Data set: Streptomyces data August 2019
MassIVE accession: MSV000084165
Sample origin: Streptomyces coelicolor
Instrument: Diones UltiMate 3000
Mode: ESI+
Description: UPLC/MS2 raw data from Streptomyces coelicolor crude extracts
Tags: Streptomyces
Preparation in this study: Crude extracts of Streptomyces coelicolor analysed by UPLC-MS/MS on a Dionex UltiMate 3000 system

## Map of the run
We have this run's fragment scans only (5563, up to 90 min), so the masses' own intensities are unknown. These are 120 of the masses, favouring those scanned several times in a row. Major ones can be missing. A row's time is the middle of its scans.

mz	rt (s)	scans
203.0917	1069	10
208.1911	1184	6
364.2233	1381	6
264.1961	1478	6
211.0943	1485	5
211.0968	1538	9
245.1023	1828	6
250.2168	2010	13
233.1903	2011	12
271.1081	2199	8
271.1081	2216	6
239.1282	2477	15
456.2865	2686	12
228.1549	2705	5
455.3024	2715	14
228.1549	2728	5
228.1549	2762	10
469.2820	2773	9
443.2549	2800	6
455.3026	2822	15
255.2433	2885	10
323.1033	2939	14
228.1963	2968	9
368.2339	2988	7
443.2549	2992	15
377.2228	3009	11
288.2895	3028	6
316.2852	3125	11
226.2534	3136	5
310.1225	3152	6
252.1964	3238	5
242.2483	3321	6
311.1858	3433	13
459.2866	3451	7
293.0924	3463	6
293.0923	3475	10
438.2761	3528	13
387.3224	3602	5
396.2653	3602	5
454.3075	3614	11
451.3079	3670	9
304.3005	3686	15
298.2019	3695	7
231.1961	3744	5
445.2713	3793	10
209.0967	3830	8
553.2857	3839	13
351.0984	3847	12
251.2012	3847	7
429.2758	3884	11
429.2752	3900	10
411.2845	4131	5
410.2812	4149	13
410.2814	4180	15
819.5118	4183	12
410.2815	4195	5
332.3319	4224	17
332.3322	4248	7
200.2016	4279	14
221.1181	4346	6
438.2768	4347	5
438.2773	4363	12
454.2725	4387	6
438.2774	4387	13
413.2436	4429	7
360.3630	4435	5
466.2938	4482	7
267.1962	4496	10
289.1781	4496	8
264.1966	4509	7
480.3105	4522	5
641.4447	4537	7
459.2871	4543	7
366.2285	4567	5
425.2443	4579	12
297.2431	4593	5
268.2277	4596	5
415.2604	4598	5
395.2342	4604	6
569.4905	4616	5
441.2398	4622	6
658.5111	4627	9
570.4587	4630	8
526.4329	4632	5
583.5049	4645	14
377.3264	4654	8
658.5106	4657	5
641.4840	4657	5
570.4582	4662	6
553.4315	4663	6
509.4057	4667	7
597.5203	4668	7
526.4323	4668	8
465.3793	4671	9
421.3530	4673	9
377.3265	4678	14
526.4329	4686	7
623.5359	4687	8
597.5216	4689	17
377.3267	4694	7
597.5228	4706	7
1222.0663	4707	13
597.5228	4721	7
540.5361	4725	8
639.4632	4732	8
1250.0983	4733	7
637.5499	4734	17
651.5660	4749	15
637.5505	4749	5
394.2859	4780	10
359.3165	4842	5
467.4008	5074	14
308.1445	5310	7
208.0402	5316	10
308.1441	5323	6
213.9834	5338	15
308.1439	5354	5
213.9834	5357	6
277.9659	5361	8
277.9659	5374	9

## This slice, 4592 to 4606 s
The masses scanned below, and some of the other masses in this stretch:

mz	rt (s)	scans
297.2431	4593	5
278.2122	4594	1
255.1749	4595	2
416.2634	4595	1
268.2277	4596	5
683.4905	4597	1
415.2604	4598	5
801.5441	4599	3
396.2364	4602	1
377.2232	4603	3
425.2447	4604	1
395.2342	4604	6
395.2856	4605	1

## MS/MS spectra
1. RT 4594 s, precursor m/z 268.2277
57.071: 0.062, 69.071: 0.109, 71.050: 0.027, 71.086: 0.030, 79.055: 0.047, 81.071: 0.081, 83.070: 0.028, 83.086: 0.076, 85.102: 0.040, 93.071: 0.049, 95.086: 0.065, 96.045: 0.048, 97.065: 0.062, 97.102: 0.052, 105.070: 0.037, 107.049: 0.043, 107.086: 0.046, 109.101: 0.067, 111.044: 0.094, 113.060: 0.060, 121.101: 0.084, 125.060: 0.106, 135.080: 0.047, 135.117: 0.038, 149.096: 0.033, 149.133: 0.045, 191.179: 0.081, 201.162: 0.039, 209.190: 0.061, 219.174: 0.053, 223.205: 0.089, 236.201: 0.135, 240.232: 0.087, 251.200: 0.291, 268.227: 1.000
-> The ion is C16H30NO2+.
Peak formulas, by exact mass:
57.071 C4H9+
69.071 C5H9+
71.050 C4H7O+
71.086 C5H11+
79.055 C6H7+
81.071 C6H9+
83.086 C6H11+
85.102 C6H13+
93.071 C7H9+
95.086 C7H11+
96.045 C5H6NO+
97.065 C6H9O+
97.102 C7H13+
105.070 C8H9+
107.049 C7H7O+
107.086 C8H11+
109.101 C8H13+
111.044 C6H7O2+
113.060 C6H9O2+
121.101 C9H13+
125.060 C7H9O2+
135.080 C9H11O+
135.117 C10H15+
149.133 C11H17+
209.190 C14H25O+ (C2H5NO lost)
219.174 C15H23O+
223.205 C15H27O+ (CH3NO lost)
236.201 C15H26NO+ (CH4O lost)
240.232 C15H30NO+ (CO lost)
251.200 C16H27O2+ (NH3 lost)
268.227 C16H30NO2+ precursor

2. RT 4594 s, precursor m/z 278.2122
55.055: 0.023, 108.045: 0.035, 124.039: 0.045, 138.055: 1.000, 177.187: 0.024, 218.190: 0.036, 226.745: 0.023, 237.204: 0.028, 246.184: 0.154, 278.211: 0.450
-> Ion C17H28NO2+, likely [M+H]+ of C17H27NO2; structure open.
Peak formulas, by exact mass:
124.039 C6H6NO2+
138.055 C7H8NO2+
246.184 C16H24NO+ (CH4O lost)
278.211 C17H28NO2+ precursor

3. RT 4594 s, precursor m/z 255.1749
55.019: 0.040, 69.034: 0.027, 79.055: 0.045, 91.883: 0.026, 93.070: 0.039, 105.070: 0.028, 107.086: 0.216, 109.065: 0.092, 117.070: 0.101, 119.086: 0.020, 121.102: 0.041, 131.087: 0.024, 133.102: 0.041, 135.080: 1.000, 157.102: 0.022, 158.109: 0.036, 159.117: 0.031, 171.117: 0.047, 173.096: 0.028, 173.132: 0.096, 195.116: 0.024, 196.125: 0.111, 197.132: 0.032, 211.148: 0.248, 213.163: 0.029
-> The ion is C18H23O+.
Peak formulas, by exact mass:
55.019 C3H3O+
79.055 C6H7+
107.086 C8H11+
109.065 C7H9O+
117.070 C9H9+
121.102 C9H13+
133.102 C10H13+
135.080 C9H11O+
171.117 C13H15+ (C5H8O lost)
173.132 C13H17+ (C5H6O lost)
196.125 C15H16+•
211.148 C16H19+ (C2H4O lost)

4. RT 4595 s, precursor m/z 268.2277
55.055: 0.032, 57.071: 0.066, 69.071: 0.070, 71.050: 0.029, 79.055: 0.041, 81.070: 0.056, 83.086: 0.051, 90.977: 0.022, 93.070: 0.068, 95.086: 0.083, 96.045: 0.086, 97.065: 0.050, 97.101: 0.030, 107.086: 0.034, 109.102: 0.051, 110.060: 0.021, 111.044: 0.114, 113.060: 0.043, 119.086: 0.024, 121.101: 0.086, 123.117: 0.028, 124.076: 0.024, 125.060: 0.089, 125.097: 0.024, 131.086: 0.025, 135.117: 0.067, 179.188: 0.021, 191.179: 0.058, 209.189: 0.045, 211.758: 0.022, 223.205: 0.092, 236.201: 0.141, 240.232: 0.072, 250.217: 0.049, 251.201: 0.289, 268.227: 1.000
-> The ion is C16H30NO2+.
Peak formulas, by exact mass:
55.055 C4H7+
57.071 C4H9+
69.071 C5H9+
71.050 C4H7O+
79.055 C6H7+
81.070 C6H9+
83.086 C6H11+
93.070 C7H9+
95.086 C7H11+
96.045 C5H6NO+
97.065 C6H9O+
97.101 C7H13+
107.086 C8H11+
109.102 C8H13+
110.060 C6H8NO+
111.044 C6H7O2+
113.060 C6H9O2+
119.086 C9H11+
121.101 C9H13+
123.117 C9H15+
124.076 C7H10NO+
125.060 C7H9O2+
125.097 C8H13O+
131.086 C10H11+
135.117 C10H15+
191.179 C14H23+ (C2H7NO2 lost)
223.205 C15H27O+ (CH3NO lost)
236.201 C15H26NO+ (CH4O lost)
240.232 C15H30NO+ (CO lost)
250.217 C16H28NO+ (H2O lost)
251.201 C16H27O2+ (NH3 lost)
268.227 C16H30NO2+ precursor

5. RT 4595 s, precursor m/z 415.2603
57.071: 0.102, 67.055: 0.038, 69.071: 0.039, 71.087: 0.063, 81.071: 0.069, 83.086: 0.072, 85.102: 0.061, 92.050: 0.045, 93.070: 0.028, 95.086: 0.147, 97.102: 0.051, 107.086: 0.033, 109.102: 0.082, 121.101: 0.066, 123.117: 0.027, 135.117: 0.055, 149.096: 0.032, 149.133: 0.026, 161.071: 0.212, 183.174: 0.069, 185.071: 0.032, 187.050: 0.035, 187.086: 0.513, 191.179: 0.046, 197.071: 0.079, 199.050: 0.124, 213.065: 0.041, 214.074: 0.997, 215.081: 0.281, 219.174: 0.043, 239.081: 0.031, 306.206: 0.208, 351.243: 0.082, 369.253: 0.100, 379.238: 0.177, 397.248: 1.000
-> Best formula C24H34N2O4 as [M+H]+; not identified further.
Peak formulas, by exact mass:
57.071 C4H9+
71.087 C5H11+
81.071 C6H9+
83.086 C6H11+
85.102 C6H13+
92.050 C6H6N+
95.086 C7H11+
97.102 C7H13+
109.102 C8H13+
121.101 C9H13+
135.117 C10H15+
161.071 C9H9N2O+
183.174 C12H23O+
187.086 C11H11N2O+
191.179 C14H23+
197.071 C12H9N2O+
199.050 C11H7N2O2+
213.065 C12H9N2O2+
214.074 C12H10N2O2+•
215.081 C12H11N2O2+
219.174 C15H23O+
306.206 C18H28NO3+
351.243 C23H31N2O+ (CH2O2 + H2O lost)
369.253 C23H33N2O2+ (CH2O2 lost)
379.238 C24H31N2O2+ (2 H2O lost)
397.248 C24H33N2O3+ (H2O lost)

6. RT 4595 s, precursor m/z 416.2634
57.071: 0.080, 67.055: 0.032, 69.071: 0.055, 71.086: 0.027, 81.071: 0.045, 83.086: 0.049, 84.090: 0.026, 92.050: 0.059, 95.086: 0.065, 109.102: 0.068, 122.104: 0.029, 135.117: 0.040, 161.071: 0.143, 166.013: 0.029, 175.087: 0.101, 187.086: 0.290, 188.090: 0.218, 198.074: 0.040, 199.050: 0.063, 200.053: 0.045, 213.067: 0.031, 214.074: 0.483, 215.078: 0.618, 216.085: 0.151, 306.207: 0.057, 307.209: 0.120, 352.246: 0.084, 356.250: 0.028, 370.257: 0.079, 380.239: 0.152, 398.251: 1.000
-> Unassigned.

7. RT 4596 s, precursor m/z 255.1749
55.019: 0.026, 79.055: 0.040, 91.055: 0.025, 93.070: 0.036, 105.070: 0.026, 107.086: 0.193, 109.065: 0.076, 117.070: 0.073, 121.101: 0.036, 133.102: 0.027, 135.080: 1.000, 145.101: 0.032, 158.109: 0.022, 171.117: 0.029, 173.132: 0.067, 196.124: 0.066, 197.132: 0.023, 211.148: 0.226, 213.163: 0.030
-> The ion is C18H23O+.
Peak formulas, by exact mass:
107.086 C8H11+
109.065 C7H9O+
117.070 C9H9+
135.080 C9H11O+
173.132 C13H17+ (C5H6O lost)
211.148 C16H19+ (C2H4O lost)

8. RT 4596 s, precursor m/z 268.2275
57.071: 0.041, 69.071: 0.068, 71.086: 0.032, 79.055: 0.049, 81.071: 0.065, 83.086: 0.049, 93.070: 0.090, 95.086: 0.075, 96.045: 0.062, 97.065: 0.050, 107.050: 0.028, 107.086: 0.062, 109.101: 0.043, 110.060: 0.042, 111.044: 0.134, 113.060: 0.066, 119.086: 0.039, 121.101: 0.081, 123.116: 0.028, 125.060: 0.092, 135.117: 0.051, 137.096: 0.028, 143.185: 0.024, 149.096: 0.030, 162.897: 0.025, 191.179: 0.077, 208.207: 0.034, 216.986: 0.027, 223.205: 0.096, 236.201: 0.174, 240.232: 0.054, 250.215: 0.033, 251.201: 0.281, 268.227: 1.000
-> The ion is C16H30NO2+.
Peak formulas, by exact mass:
57.071 C4H9+
69.071 C5H9+
71.086 C5H11+
79.055 C6H7+
81.071 C6H9+
83.086 C6H11+
93.070 C7H9+
95.086 C7H11+
96.045 C5H6NO+
97.065 C6H9O+
107.050 C7H7O+
107.086 C8H11+
109.101 C8H13+
110.060 C6H8NO+
111.044 C6H7O2+
113.060 C6H9O2+
119.086 C9H11+
121.101 C9H13+
123.116 C9H15+
125.060 C7H9O2+
135.117 C10H15+
137.096 C9H13O+
191.179 C14H23+ (C2H7NO2 lost)
208.207 C14H26N+ (C2H4O2 lost)
223.205 C15H27O+ (CH3NO lost)
236.201 C15H26NO+ (CH4O lost)
240.232 C15H30NO+ (CO lost)
251.201 C16H27O2+ (NH3 lost)
268.227 C16H30NO2+ precursor

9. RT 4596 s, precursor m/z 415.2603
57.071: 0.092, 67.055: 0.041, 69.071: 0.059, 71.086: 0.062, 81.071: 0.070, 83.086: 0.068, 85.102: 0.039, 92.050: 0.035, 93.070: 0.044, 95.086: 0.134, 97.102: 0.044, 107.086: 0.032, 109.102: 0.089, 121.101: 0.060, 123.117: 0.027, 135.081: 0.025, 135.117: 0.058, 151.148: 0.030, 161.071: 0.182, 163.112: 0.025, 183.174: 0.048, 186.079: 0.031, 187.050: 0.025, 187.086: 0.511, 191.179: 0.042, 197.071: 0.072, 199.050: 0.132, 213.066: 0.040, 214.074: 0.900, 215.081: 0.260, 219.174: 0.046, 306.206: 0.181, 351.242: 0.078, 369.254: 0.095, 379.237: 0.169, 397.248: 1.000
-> Best formula C24H34N2O4 as [M+H]+; not identified further.
Peak formulas, by exact mass:
57.071 C4H9+
67.055 C5H7+
69.071 C5H9+
71.086 C5H11+
81.071 C6H9+
83.086 C6H11+
93.070 C7H9+
95.086 C7H11+
97.102 C7H13+
109.102 C8H13+
121.101 C9H13+
135.117 C10H15+
161.071 C9H9N2O+
183.174 C12H23O+
187.086 C11H11N2O+
191.179 C14H23+
197.071 C12H9N2O+
199.050 C11H7N2O2+
213.066 C12H9N2O2+
214.074 C12H10N2O2+•
215.081 C12H11N2O2+
219.174 C15H23O+
306.206 C18H28NO3+
369.254 C23H33N2O2+ (CH2O2 lost)
379.237 C24H31N2O2+ (2 H2O lost)
397.248 C24H33N2O3+ (H2O lost)

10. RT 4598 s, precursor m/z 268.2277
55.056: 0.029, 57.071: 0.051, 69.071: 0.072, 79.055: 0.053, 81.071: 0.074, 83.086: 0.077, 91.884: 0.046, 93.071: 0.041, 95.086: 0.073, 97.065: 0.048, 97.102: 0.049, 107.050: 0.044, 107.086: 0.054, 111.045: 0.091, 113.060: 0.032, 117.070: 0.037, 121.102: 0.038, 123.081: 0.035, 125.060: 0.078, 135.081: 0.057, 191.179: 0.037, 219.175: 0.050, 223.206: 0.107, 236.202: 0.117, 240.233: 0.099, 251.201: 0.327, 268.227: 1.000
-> The ion is C16H30NO2+.
Peak formulas, by exact mass:
57.071 C4H9+
69.071 C5H9+
79.055 C6H7+
81.071 C6H9+
83.086 C6H11+
93.071 C7H9+
95.086 C7H11+
97.065 C6H9O+
97.102 C7H13+
107.050 C7H7O+
107.086 C8H11+
111.045 C6H7O2+
113.060 C6H9O2+
117.070 C9H9+
121.102 C9H13+
123.081 C8H11O+
125.060 C7H9O2+
135.081 C9H11O+
191.179 C14H23+ (C2H7NO2 lost)
219.175 C15H23O+
223.206 C15H27O+ (CH3NO lost)
236.202 C15H26NO+ (CH4O lost)
240.233 C15H30NO+ (CO lost)
251.201 C16H27O2+ (NH3 lost)
268.227 C16H30NO2+ precursor

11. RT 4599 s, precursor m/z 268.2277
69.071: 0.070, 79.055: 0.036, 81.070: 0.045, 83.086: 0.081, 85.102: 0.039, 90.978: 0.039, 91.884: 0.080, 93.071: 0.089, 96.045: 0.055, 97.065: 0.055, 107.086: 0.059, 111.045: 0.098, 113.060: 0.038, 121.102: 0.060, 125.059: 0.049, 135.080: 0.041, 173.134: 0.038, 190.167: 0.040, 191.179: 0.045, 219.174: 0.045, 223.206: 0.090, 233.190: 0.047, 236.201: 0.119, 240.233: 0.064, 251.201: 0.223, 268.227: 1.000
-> The ion is C16H30NO2+.
Peak formulas, by exact mass:
69.071 C5H9+
79.055 C6H7+
81.070 C6H9+
83.086 C6H11+
85.102 C6H13+
93.071 C7H9+
96.045 C5H6NO+
97.065 C6H9O+
107.086 C8H11+
111.045 C6H7O2+
113.060 C6H9O2+
121.102 C9H13+
125.059 C7H9O2+
219.174 C15H23O+
223.206 C15H27O+ (CH3NO lost)
233.190 C16H25O+ (H2O + NH3 lost)
236.201 C15H26NO+ (CH4O lost)
240.233 C15H30NO+ (CO lost)
251.201 C16H27O2+ (NH3 lost)
268.227 C16H30NO2+ precursor

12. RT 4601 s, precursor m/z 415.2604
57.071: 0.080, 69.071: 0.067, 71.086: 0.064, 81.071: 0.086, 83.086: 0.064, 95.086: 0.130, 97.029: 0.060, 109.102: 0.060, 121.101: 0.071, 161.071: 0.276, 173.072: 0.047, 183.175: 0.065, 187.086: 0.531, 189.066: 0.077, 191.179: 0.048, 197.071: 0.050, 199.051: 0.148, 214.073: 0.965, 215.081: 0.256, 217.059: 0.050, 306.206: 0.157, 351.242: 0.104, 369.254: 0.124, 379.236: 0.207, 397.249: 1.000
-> Formula C24H34N2O4 ([M+H]+), rings plus double bonds: 9. No structure assigned.
Peak formulas, by exact mass:
57.071 C4H9+
69.071 C5H9+
71.086 C5H11+
81.071 C6H9+
83.086 C6H11+
95.086 C7H11+
97.029 C5H5O2+
109.102 C8H13+
121.101 C9H13+
161.071 C9H9N2O+
173.072 C10H9N2O+
183.175 C12H23O+
187.086 C11H11N2O+
189.066 C10H9N2O2+
191.179 C14H23+
197.071 C12H9N2O+
199.051 C11H7N2O2+
214.073 C12H10N2O2+•
215.081 C12H11N2O2+
306.206 C18H28NO3+
351.242 C23H31N2O+ (CH2O2 + H2O lost)
369.254 C23H33N2O2+ (CH2O2 lost)
397.249 C24H33N2O3+ (H2O lost)

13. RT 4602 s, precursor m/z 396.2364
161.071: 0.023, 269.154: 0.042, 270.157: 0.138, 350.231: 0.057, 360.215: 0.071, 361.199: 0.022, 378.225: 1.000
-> Best ion formula, uncertain: C24H31N2O3+. What was isolated is the M+1 isotope of that ion.

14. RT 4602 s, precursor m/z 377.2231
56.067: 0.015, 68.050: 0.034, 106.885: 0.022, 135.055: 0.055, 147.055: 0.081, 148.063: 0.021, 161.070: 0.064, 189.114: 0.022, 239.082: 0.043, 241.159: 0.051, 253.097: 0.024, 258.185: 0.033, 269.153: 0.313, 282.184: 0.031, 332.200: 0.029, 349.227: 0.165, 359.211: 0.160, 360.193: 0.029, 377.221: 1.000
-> Best ion formula, uncertain: C24H29N2O2+. This scan alone may not settle the call.
Peak formulas, by exact mass:
68.050 C4H6N+
135.055 C7H7N2O+
147.055 C8H7N2O+
239.082 C14H11N2O2+
241.159 C17H21O+
253.097 C15H13N2O2+
258.185 C17H24NO+
269.153 C18H21O2+
332.200 C23H26NO+ (CH3NO lost)
349.227 C23H29N2O+ (CO lost)
359.211 C24H27N2O+ (H2O lost)
377.221 C24H29N2O2+ precursor

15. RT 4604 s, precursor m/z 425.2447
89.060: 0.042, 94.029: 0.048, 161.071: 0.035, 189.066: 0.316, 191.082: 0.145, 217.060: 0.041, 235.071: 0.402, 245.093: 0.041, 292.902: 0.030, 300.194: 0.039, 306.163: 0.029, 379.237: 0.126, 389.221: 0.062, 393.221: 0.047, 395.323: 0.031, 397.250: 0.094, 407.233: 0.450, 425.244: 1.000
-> Formula only (level 4): C25H32N2O4, [M+H]+.
Peak formulas, by exact mass:
94.029 C5H4NO+
161.071 C9H9N2O+
189.066 C10H9N2O2+
191.082 C10H11N2O2+
235.071 C11H11N2O4+
245.093 C13H13N2O3+
379.237 C24H31N2O2+ (CH2O2 lost)
389.221 C25H29N2O2+ (2 H2O lost)
397.250 C24H33N2O3+ (CO lost)
407.233 C25H31N2O3+ (H2O lost)
425.244 C25H33N2O4+ precursor

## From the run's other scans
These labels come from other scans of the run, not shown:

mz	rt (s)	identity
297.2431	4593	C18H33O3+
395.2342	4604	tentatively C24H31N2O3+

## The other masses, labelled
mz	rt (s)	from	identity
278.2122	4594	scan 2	probably C17H27NO2 [M+H]+
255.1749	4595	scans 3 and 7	C18H23O+
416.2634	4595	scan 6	unknown
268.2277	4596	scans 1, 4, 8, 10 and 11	C16H30NO2+
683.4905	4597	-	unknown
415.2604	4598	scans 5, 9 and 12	probably C24H34N2O4 [M+H]+
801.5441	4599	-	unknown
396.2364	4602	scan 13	perhaps an isotope peak of C24H31N2O3+
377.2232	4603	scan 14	tentatively C24H29N2O2+
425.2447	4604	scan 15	probably C25H32N2O4 [M+H]+
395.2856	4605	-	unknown